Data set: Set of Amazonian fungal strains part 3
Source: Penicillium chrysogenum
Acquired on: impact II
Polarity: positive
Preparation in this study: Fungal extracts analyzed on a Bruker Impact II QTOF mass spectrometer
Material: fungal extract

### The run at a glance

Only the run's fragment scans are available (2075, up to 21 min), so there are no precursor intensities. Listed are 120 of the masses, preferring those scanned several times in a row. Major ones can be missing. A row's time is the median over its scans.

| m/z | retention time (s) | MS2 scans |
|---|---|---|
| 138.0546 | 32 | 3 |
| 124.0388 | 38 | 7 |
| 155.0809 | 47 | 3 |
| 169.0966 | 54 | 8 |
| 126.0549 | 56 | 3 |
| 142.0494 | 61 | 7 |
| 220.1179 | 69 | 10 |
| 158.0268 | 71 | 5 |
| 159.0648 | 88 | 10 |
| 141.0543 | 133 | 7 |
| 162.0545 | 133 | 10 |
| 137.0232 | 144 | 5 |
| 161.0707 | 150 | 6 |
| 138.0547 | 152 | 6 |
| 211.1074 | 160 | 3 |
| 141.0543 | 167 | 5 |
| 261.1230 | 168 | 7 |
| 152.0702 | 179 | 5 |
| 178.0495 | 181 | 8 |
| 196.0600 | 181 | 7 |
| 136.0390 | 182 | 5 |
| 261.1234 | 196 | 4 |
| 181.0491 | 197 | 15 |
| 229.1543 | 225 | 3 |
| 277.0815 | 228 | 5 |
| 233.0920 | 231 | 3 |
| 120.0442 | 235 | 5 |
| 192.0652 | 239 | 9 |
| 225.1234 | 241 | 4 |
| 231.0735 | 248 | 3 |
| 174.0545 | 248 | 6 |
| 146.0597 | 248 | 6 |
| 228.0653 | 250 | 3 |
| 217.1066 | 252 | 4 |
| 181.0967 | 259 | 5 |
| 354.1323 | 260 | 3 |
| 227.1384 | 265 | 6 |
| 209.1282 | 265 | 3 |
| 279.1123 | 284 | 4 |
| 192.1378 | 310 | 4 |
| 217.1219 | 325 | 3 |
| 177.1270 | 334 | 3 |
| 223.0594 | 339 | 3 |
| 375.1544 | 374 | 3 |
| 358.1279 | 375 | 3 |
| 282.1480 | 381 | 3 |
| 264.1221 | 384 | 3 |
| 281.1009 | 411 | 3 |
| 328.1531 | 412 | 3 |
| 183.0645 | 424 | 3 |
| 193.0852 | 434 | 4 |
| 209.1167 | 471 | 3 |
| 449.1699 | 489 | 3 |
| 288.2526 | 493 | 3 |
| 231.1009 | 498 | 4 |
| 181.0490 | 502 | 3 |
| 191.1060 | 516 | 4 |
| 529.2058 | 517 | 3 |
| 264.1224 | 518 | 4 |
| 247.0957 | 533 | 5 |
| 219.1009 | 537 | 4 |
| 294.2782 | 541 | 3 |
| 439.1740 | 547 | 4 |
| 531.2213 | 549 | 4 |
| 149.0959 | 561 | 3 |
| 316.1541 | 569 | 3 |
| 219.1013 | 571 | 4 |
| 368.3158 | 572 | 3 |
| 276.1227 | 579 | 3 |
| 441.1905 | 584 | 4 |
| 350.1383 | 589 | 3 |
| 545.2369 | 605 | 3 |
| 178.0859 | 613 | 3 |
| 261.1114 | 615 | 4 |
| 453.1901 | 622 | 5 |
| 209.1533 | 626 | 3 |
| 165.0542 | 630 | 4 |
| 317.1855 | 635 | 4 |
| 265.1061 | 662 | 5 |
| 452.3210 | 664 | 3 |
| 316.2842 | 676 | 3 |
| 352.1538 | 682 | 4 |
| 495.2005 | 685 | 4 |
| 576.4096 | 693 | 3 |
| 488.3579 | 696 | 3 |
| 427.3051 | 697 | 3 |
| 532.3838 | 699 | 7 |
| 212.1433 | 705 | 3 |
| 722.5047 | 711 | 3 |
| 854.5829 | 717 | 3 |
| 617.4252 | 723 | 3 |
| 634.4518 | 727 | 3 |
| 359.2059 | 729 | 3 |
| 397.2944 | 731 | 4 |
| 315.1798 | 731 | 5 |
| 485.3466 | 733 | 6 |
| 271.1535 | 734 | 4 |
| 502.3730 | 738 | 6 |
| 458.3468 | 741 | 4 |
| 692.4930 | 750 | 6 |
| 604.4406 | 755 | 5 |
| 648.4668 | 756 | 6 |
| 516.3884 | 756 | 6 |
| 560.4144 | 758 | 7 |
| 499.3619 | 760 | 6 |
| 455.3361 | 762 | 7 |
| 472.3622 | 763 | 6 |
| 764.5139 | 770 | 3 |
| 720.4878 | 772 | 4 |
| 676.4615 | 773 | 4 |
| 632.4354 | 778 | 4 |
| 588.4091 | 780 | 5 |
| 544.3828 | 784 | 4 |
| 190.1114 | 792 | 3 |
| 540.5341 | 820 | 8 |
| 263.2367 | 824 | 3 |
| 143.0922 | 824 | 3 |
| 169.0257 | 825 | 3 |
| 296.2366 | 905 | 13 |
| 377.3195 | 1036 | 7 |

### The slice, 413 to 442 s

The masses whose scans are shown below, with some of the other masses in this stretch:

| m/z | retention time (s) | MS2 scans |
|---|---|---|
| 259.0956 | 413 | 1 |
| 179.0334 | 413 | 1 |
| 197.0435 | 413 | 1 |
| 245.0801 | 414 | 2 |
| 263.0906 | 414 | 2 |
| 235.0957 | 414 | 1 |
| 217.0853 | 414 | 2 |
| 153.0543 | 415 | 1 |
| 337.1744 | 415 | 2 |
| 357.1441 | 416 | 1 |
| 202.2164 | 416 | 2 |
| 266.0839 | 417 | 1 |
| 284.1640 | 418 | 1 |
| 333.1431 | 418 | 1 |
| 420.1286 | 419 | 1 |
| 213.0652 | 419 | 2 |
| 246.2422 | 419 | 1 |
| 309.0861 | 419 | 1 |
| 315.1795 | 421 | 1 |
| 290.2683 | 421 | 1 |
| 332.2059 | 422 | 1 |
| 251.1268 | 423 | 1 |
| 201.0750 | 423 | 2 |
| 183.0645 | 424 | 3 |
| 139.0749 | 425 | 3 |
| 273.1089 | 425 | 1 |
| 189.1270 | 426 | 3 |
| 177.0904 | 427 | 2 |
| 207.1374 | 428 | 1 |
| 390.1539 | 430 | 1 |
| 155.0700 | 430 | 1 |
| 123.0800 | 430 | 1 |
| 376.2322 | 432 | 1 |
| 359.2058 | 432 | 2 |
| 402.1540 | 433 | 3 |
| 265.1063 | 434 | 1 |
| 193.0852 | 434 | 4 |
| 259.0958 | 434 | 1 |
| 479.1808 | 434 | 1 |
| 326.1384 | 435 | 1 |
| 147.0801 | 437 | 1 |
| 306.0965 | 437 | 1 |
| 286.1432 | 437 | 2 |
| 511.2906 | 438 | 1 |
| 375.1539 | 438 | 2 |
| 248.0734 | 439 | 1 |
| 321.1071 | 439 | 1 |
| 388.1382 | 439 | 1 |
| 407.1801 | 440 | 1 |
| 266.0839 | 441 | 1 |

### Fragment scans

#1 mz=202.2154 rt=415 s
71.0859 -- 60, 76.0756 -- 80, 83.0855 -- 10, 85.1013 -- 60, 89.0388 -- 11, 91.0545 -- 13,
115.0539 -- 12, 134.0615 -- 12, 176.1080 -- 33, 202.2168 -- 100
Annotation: Ion C12H28NO+, likely [M+H]+ of C12H27NO; structure open. A better scan would help confirm this.
Assigned peaks: 202.2168: C12H28NO+ precursor; 85.1013: C6H13+; 83.0855: C6H11+; 76.0756: C3H10NO+; 71.0859: C5H11+

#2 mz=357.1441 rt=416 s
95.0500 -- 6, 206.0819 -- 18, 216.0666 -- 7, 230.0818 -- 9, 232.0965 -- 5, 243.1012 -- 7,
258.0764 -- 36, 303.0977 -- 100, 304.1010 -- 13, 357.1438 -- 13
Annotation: Ion formula probably C19H21N2O5+.
Assigned peaks: 357.1438: C19H21N2O5+ precursor; 303.0977: C15H15N2O5+; 258.0764: C14H12NO4+; 243.1012: C15H15O3+; 232.0965: C13H14NO3+; 230.0818: C13H12NO3+; 216.0666: C12H10NO3+; 206.0819: C11H12NO3+; 95.0500: C6H7O+

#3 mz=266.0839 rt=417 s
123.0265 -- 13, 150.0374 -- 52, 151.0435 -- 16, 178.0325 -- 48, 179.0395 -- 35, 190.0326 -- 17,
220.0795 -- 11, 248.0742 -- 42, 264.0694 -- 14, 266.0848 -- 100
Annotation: Precursor loses H2O to 248.0742, CH2O2 to 220.0795. Formula candidates: C13H16NO3S+ 0.67. The first would be C13H15NO3S as [M+H]+. If C13H16NO3S+: assigned ions: 248.0742 C13H14NO2S+, 220.0795 C12H14NOS+, 190.0326 C10H8NOS+, 178.0325 C9H8NOS+, 150.0374 C8H8NS+, 123.0265 C7H7S+.

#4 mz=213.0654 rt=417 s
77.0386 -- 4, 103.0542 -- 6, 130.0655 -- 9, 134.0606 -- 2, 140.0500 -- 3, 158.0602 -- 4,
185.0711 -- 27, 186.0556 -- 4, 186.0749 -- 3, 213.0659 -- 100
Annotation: Ion C12H9N2O2+, likely [M+H]+ of C12H8N2O2; structure open.
Assigned peaks: 213.0659: C12H9N2O2+ precursor; 186.0556: C11H8NO2+; 185.0711: C11H9N2O+; 158.0602: C10H8NO+; 140.0500: C10H6N+; 130.0655: C9H8N+; 103.0542: C8H7+; 77.0386: C6H5+

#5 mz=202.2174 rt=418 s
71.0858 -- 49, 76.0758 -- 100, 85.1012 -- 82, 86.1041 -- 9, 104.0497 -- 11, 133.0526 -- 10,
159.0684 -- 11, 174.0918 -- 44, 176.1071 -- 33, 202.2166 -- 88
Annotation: Fragments with one fitting formula: 85.1012 C6H13+, 76.0758 C3H10NO+, 71.0858 C5H11+.

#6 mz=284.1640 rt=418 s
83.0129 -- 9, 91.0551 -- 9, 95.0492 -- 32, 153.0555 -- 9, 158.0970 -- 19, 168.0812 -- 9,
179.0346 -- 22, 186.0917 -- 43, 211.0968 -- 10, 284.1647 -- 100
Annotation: Ion C18H22NO2+, likely [M+H]+ of C18H21NO2; structure open.
Assigned peaks: 284.1647: C18H22NO2+ precursor; 186.0917: C12H12NO+; 168.0812: C12H10N+; 158.0970: C11H12N+; 95.0492: C6H7O+; 91.0551: C7H7+; 83.0129: C4H3O2+

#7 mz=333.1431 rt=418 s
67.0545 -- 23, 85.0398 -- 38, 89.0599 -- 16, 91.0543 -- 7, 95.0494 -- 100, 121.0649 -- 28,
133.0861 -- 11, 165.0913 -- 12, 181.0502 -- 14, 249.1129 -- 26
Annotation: Formula candidates: C17H21N2O5+ 0.65. The first would be C17H20N2O5 as [M+H]+. If C17H21N2O5+: peaks explained: 249.1129 C14H17O4+, 181.0502 C9H9O4+, 165.0913 C10H13O2+, 121.0649 C8H9O+, 95.0494 C6H7O+, 91.0543 C7H7+, 85.0398 C3H5N2O+, 67.0545 C5H7+.

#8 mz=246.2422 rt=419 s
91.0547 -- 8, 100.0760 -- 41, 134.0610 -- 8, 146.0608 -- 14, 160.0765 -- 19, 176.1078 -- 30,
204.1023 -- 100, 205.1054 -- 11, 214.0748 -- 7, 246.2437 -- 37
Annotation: Ion formula probably C14H32NO2+. A better scan would help confirm this. Much of the strong signal is not assigned to this ion.

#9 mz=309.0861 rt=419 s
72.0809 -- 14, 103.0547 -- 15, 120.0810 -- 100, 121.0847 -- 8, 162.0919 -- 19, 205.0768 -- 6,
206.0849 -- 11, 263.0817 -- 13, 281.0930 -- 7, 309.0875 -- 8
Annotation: Ion formula probably C17H13N2O4+.

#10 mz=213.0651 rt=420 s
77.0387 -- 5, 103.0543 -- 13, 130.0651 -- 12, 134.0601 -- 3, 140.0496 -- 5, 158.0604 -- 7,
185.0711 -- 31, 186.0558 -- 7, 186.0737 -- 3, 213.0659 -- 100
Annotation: Ion C12H9N2O2+, likely [M+H]+ of C12H8N2O2; structure open.
Assigned peaks: 213.0659: C12H9N2O2+ precursor; 186.0558: C11H8NO2+; 185.0711: C11H9N2O+; 158.0604: C10H8NO+; 140.0496: C10H6N+; 130.0651: C9H8N+; 103.0543: C8H7+; 77.0387: C6H5+

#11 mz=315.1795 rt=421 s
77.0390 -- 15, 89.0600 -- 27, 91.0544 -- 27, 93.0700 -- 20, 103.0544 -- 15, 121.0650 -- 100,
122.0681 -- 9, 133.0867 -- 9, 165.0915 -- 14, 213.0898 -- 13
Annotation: The ion is C16H27O6+. This ion alone may not settle the call.
Assigned peaks: 165.0915: C10H13O2+; 133.0867: C6H13O3+; 121.0650: C8H9O+; 103.0544: C8H7+; 93.0700: C7H9+; 91.0544: C7H7+; 89.0600: C4H9O2+; 77.0390: C6H5+

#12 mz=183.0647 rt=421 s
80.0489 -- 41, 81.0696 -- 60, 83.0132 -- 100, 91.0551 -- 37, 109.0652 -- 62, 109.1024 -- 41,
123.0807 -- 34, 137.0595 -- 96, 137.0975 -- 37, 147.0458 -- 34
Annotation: The ion is C9H11O4+.
Assigned peaks: 137.0595: C8H9O2+; 109.0652: C7H9O+; 91.0551: C7H7+; 83.0132: C4H3O2+; 81.0696: C6H9+

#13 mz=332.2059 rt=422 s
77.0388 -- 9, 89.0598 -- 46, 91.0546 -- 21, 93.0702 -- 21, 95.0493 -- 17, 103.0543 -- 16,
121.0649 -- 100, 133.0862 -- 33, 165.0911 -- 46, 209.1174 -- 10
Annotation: The ion is C16H30NO6+. Class: Phenol ethers.
Assigned peaks: 165.0911: C10H13O2+; 133.0862: C6H13O3+; 121.0649: C8H9O+; 103.0543: C8H7+; 95.0493: C6H7O+; 93.0702: C7H9+; 91.0546: C7H7+; 89.0598: C4H9O2+; 77.0388: C6H5+

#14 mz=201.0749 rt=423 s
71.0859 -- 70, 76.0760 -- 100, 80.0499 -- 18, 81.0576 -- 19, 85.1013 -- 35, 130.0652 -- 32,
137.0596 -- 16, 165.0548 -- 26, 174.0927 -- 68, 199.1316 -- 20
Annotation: Ion formula probably C9H13O5+. Much of the strong signal is not assigned to this ion.

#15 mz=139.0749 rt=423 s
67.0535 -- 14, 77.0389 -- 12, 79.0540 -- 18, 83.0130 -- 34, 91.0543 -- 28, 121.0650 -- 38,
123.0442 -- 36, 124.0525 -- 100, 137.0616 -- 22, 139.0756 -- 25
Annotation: The ion is C8H11O2+.
Assigned peaks: 139.0756: C8H11O2+ precursor; 124.0525: C7H8O2+•; 123.0442: C7H7O2+; 121.0650: C8H9O+; 91.0543: C7H7+; 83.0130: C4H3O2+; 79.0540: C6H7+; 77.0389: C6H5+; 67.0535: C5H7+

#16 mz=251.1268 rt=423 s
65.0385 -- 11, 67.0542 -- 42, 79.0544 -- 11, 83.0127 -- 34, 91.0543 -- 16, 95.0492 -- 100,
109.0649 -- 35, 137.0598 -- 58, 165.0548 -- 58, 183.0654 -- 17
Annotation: The ion is C14H19O4+.
Assigned peaks: 183.0654: C9H11O4+; 165.0548: C9H9O3+; 137.0598: C8H9O2+; 109.0649: C7H9O+; 95.0492: C6H7O+; 91.0543: C7H7+; 83.0127: C4H3O2+; 79.0544: C6H7+; 67.0542: C5H7+; 65.0385: C5H5+

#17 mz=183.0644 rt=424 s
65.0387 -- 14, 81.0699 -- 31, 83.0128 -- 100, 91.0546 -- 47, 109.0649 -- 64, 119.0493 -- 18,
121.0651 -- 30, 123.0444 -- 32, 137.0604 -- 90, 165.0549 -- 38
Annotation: The ion is C9H11O4+.
Assigned peaks: 165.0549: C9H9O3+; 137.0604: C8H9O2+; 123.0444: C7H7O2+; 121.0651: C8H9O+; 119.0493: C8H7O+; 109.0649: C7H9O+; 91.0546: C7H7+; 83.0128: C4H3O2+; 81.0699: C6H9+; 65.0387: C5H5+

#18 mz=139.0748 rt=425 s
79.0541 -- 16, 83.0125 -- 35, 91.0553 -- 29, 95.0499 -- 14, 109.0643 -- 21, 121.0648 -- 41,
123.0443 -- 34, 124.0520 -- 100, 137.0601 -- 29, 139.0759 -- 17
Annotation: The ion is C8H11O2+.
Assigned peaks: 139.0759: C8H11O2+ precursor; 124.0520: C7H8O2+•; 123.0443: C7H7O2+; 121.0648: C8H9O+; 109.0643: C7H9O+; 95.0499: C6H7O+; 91.0553: C7H7+; 83.0125: C4H3O2+; 79.0541: C6H7+

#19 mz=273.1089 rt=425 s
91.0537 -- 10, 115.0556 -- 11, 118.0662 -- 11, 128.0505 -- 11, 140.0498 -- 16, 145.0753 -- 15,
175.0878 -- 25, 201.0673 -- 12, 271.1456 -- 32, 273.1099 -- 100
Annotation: The ion is C14H18NaO4+. This ion alone may not settle the call.

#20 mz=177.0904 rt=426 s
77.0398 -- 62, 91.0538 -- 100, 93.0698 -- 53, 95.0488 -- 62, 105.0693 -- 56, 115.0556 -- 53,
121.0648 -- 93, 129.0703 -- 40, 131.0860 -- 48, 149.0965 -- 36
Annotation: Precursor loses CO to 149.0965, CH2O2 to 131.0860. Fragments with one fitting formula: 149.0965 C10H13O+, 131.0860 C10H11+, 129.0703 C10H9+, 105.0693 C8H9+, 93.0698 C7H9+, 91.0538 C7H7+.

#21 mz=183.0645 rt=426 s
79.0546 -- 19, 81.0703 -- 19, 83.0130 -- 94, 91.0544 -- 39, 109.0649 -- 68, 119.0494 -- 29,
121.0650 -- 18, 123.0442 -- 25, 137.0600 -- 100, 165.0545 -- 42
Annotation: The ion is C9H11O4+.
Assigned peaks: 165.0545: C9H9O3+; 137.0600: C8H9O2+; 123.0442: C7H7O2+; 121.0650: C8H9O+; 119.0494: C8H7O+; 109.0649: C7H9O+; 91.0544: C7H7+; 83.0130: C4H3O2+; 81.0703: C6H9+; 79.0546: C6H7+

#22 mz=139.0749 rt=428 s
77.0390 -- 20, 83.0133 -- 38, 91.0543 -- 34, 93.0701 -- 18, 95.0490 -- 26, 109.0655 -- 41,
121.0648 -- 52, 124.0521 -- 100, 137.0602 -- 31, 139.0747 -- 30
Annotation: The ion is C8H11O2+.
Assigned peaks: 139.0747: C8H11O2+ precursor; 124.0521: C7H8O2+•; 121.0648: C8H9O+; 109.0655: C7H9O+; 95.0490: C6H7O+; 93.0701: C7H9+; 91.0543: C7H7+; 83.0133: C4H3O2+; 77.0390: C6H5+

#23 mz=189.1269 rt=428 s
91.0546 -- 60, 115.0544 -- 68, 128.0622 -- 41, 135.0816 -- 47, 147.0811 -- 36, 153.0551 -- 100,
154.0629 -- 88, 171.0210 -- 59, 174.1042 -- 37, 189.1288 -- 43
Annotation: Ion formula probably C13H17O+.

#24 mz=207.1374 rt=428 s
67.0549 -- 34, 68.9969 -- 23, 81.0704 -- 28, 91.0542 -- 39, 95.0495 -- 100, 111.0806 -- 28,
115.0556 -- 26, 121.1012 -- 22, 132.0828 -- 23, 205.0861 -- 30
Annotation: The ion is C13H19O2+.
Assigned peaks: 121.1012: C9H13+; 111.0806: C7H11O+; 95.0495: C6H7O+; 91.0542: C7H7+; 81.0704: C6H9+; 68.9969: C3HO2+; 67.0549: C5H7+

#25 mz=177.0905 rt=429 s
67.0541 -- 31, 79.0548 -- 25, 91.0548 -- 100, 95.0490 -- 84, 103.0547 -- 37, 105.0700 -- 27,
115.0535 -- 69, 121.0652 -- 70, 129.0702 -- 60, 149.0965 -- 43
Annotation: Ion C11H13O2+, likely [M+H]+ of C11H12O2; structure open.
Ranked candidates for C11H12O2 [M+H]+: 3-(4-methoxyphenyl)-2-methylprop-2-enal, COc1ccc(C=C(C)C=O)cc1 (12%); none of these (88%)
Assigned peaks: 149.0965: C10H13O+; 129.0702: C10H9+; 121.0652: C8H9O+; 115.0535: C9H7+; 105.0700: C8H9+; 103.0547: C8H7+; 95.0490: C6H7O+; 91.0548: C7H7+; 79.0548: C6H7+; 67.0541: C5H7+

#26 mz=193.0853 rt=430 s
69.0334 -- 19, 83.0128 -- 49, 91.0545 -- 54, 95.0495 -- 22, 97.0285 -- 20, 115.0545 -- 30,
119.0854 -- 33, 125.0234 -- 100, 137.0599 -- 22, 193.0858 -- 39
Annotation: The ion is C11H13O3+.
Assigned peaks: 193.0858: C11H13O3+ precursor; 137.0599: C8H9O2+; 125.0234: C6H5O3+; 119.0854: C9H11+; 115.0545: C9H7+; 97.0285: C5H5O2+; 95.0495: C6H7O+; 91.0545: C7H7+; 83.0128: C4H3O2+; 69.0334: C4H5O+

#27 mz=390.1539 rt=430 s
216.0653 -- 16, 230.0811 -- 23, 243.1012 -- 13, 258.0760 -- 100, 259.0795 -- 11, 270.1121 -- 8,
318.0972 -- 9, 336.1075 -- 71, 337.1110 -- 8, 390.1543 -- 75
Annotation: Ion C20H24NO7+, likely [M+H]+ of C20H23NO7; structure open.
Assigned peaks: 390.1543: C20H24NO7+ precursor; 336.1075: C16H18NO7+; 318.0972: C16H16NO6+; 270.1121: C16H16NO3+; 258.0760: C14H12NO4+; 243.1012: C15H15O3+; 230.0811: C13H12NO3+; 216.0653: C12H10NO3+

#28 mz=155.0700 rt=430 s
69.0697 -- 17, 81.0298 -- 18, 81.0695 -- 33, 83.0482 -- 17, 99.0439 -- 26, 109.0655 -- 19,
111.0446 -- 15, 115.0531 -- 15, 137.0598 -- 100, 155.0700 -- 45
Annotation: Ion C8H11O3+, likely [M+H]+ of C8H10O3; structure open.
Assigned peaks: 155.0700: C8H11O3+ precursor; 137.0598: C8H9O2+; 111.0446: C6H7O2+; 109.0655: C7H9O+; 99.0439: C5H7O2+; 81.0695: C6H9+; 69.0697: C5H9+

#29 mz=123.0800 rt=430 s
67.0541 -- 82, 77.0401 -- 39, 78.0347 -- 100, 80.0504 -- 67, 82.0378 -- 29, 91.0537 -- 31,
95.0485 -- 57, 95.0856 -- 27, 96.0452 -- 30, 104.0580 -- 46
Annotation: Ion formula probably C8H11O+.

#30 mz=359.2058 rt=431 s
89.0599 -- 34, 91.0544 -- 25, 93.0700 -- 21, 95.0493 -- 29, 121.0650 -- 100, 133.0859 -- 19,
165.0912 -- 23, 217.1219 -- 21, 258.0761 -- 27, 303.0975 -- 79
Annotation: [M+H]+ of C18H30O7; a weak lead is OCCOCCOCCOCCOCCOCCOc1ccccc1 or something close to it. Class: Phenol ethers.
Ranked candidates for C18H30O7 [M+H]+: OCCOCCOCCOCCOCCOCCOc1ccccc1 (42%); none of these (58%)
Assigned peaks: 165.0912: C10H13O2+; 133.0859: C6H13O3+; 121.0650: C8H9O+; 95.0493: C6H7O+; 93.0700: C7H9+; 91.0544: C7H7+; 89.0599: C4H9O2+

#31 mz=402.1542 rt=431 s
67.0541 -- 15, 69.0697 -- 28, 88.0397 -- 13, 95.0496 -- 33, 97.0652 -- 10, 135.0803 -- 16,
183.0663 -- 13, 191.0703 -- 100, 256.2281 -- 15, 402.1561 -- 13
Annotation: Ion formula probably C21H24NO7+.
Assigned peaks: 402.1561: C21H24NO7+ precursor; 191.0703: C11H11O3+; 183.0663: C9H11O4+; 135.0803: C9H11O+; 97.0652: C6H9O+; 95.0496: C6H7O+; 88.0397: C3H6NO2+; 69.0697: C5H9+; 67.0541: C5H7+

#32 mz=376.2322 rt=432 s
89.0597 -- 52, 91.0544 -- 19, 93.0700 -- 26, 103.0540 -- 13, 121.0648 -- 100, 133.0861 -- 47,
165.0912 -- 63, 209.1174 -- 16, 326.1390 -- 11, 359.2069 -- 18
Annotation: Appears at about the same time as scan 30, and the two masses fit one molecule, C18H30O7, as [M+H]+ there and [M+NH4]+ here. [M+NH4]+ of C18H30O7, probably OCCOCCOCCOCCOCCOCCOc1ccccc1.
Ranked candidates for C18H30O7 [M+NH4]+: OCCOCCOCCOCCOCCOCCOc1ccccc1 (76%); none of these (24%)
Assigned peaks: 359.2069: C18H31O7+; 165.0912: C10H13O2+ from *CCOCCOc1ccccc1; 133.0861: C6H13O3+ from *CCOCCOCCO; 121.0648: C8H9O+ from *CCOc1ccccc1; 103.0540: C8H7+; 93.0700: C7H9+; 91.0544: C7H7+; 89.0597: C4H9O2+ from *CCOCCO

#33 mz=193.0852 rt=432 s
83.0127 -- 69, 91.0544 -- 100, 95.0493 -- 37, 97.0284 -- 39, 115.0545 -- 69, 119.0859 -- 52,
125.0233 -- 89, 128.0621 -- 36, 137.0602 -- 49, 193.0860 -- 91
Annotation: The ion is C11H13O3+. Class: Pyrans.
Assigned peaks: 193.0860: C11H13O3+ precursor; 137.0602: C8H9O2+; 128.0621: C10H8+•; 125.0233: C6H5O3+; 119.0859: C9H11+; 115.0545: C9H7+; 97.0284: C5H5O2+; 95.0493: C6H7O+; 91.0544: C7H7+; 83.0127: C4H3O2+

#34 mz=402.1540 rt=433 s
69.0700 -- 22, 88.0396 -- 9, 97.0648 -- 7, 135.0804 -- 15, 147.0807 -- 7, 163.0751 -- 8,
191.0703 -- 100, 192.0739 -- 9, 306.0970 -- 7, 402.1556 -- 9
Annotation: Ion formula probably C21H24NO7+.
Assigned peaks: 402.1556: C21H24NO7+ precursor; 306.0970: C15H16NO6+; 191.0703: C11H11O3+; 163.0751: C10H11O2+; 147.0807: C10H11O+; 135.0804: C9H11O+; 97.0648: C6H9O+; 88.0396: C3H6NO2+; 69.0700: C5H9+

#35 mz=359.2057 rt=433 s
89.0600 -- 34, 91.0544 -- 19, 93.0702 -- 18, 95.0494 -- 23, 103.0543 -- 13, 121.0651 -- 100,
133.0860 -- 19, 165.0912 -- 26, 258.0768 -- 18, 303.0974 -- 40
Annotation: Comes out with scan 32, and together they fit one molecule, C18H30O7, as [M+NH4]+ there and [M+H]+ here. [M+H]+ of C18H30O7; a weak lead is OCCOCCOCCOCCOCCOCCOc1ccccc1 or something close to it. Class: Phenol ethers.
Ranked candidates for C18H30O7 [M+H]+: OCCOCCOCCOCCOCCOCCOc1ccccc1 (42%); none of these (58%)
Assigned peaks: 165.0912: C10H13O2+; 133.0860: C6H13O3+; 121.0651: C8H9O+; 103.0543: C8H7+; 95.0494: C6H7O+; 93.0702: C7H9+; 91.0544: C7H7+; 89.0600: C4H9O2+

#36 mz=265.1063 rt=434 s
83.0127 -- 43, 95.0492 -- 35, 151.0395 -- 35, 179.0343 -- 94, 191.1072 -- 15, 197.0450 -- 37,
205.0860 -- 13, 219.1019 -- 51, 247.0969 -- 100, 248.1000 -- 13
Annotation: The ion is C14H17O5+.
Assigned peaks: 247.0969: C14H15O4+; 219.1019: C13H15O3+; 205.0860: C12H13O3+; 197.0450: C9H9O5+; 191.1072: C12H15O2+; 179.0343: C9H7O4+; 151.0395: C8H7O3+; 95.0492: C6H7O+; 83.0127: C4H3O2+

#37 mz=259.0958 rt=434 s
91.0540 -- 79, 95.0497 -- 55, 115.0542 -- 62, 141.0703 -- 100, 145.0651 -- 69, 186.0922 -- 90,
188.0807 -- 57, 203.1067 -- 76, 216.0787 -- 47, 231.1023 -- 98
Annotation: The ion is C15H15O4+.
Assigned peaks: 231.1023: C14H15O3+; 216.0787: C13H12O3+•; 203.1067: C13H15O2+; 145.0651: C10H9O+; 141.0703: C11H9+; 115.0542: C9H7+; 95.0497: C6H7O+; 91.0540: C7H7+

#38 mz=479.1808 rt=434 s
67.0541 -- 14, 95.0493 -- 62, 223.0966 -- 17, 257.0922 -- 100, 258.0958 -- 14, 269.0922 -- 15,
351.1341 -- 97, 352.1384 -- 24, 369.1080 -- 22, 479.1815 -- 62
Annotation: Fragments with one fitting formula: 67.0541 C5H7+. Formula candidates: C26H27N2O7+ 0.36.

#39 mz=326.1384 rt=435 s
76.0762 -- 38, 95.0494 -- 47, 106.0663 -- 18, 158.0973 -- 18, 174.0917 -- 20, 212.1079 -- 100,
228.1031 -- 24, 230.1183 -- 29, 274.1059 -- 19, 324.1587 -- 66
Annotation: Ion formula probably C19H20NO4+.
Assigned peaks: 274.1059: C15H16NO4+; 230.1183: C14H16NO2+; 228.1031: C14H14NO2+; 212.1079: C14H14NO+; 174.0917: C11H12NO+; 158.0973: C11H12N+; 95.0494: C6H7O+; 76.0762: C3H10NO+

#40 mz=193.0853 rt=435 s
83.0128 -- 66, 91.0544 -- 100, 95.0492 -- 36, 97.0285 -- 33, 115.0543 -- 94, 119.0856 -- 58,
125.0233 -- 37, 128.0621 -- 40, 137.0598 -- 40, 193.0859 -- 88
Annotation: The ion is C11H13O3+. Class: Pyrans.
Assigned peaks: 193.0859: C11H13O3+ precursor; 137.0598: C8H9O2+; 128.0621: C10H8+•; 125.0233: C6H5O3+; 119.0856: C9H11+; 115.0543: C9H7+; 97.0285: C5H5O2+; 95.0492: C6H7O+; 91.0544: C7H7+; 83.0128: C4H3O2+

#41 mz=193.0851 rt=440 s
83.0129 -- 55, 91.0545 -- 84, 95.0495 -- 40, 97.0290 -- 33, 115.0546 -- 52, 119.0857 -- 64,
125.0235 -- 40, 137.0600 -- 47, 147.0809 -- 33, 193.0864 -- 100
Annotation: The ion is C11H13O3+. Class: Pyrans.
Assigned peaks: 193.0864: C11H13O3+ precursor; 147.0809: C10H11O+; 137.0600: C8H9O2+; 125.0235: C6H5O3+; 119.0857: C9H11+; 115.0546: C9H7+; 97.0290: C5H5O2+; 95.0495: C6H7O+; 91.0545: C7H7+; 83.0129: C4H3O2+

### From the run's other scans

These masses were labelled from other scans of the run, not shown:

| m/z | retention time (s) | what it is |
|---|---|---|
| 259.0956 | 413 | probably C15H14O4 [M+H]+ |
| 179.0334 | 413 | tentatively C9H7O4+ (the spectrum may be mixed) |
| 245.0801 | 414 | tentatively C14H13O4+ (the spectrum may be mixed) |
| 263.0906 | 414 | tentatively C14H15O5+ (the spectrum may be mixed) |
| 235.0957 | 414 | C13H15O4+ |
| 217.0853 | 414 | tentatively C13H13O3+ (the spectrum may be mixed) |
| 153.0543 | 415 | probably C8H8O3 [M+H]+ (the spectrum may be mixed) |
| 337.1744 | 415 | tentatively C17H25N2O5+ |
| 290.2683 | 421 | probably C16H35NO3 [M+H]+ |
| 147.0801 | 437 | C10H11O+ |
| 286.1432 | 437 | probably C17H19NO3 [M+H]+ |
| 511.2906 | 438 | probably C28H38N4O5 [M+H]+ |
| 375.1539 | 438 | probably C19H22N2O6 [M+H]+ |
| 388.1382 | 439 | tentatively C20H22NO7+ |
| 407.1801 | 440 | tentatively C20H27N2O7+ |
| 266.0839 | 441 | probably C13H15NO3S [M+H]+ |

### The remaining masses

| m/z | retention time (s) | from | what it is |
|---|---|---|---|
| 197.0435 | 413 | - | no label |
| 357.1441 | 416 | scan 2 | tentatively C19H21N2O5+ |
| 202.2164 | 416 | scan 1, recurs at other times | probably C12H27NO [M+H]+ (perhaps background, or a peak's tail) |
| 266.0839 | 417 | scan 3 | no label |
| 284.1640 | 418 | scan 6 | probably C18H21NO2 [M+H]+ |
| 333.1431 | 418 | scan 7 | no label |
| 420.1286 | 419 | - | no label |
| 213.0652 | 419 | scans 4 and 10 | probably C12H8N2O2 [M+H]+ |
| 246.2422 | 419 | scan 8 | tentatively C14H32NO2+ (the spectrum may be mixed) |
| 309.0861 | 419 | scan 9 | tentatively C17H13N2O4+ |
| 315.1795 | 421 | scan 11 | probably C16H27O6+, in a PEG-type series, so probably a contaminant |
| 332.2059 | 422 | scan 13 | C16H30NO6+ |
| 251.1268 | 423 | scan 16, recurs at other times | C14H19O4+ (perhaps background, or a peak's tail) |
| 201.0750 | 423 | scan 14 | tentatively C9H13O5+ (the spectrum may be mixed) |
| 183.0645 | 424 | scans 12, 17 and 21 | C9H11O4+ |
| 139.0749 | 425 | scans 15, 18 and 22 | C8H11O2+ |
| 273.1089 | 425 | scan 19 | probably C14H18NaO4+ |
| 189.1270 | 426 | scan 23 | tentatively C13H17O+ |
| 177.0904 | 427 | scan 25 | probably C11H12O2 [M+H]+ |
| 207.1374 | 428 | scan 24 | C13H19O2+ |
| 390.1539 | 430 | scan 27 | probably C20H23NO7 [M+H]+ |
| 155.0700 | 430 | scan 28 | probably C8H10O3 [M+H]+ |
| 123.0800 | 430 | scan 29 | tentatively C8H11O+ |
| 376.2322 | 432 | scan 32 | likely OCCOCCOCCOCCOCCOCCOc1ccccc1, C18H30O7 [M+NH4]+, usually a lab contaminant |
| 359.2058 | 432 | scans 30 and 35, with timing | probably [M+H]+ of the molecule that gives 376.2322 (likely OCCOCCOCCOCCOCCOCCOc1ccccc1), usually a lab contaminant |
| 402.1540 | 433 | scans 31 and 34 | tentatively C21H24NO7+ |
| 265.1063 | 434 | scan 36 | C14H17O5+ |
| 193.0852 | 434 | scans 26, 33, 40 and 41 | C11H13O3+ |
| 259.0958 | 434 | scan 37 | C15H15O4+ |
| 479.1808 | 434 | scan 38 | no label |
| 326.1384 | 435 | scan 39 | tentatively C19H20NO4+ |
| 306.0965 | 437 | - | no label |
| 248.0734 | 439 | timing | probably [M+H-H2O]+ of the molecule that gives 266.0839 (C13H15NO3S) |
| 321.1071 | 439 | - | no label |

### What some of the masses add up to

- At 432 s, 2 masses probably come from one molecule, likely OCCOCCOCCOCCOCCOCCOc1ccccc1 (C18H30O7), usually a lab contaminant: 376.2322 [M+NH4]+ and 359.2058 [M+H]+.
- At 441 s, 2 masses probably come from one molecule, C13H15NO3S: 266.0839 [M+H]+ and 248.0734 [M+H-H2O]+.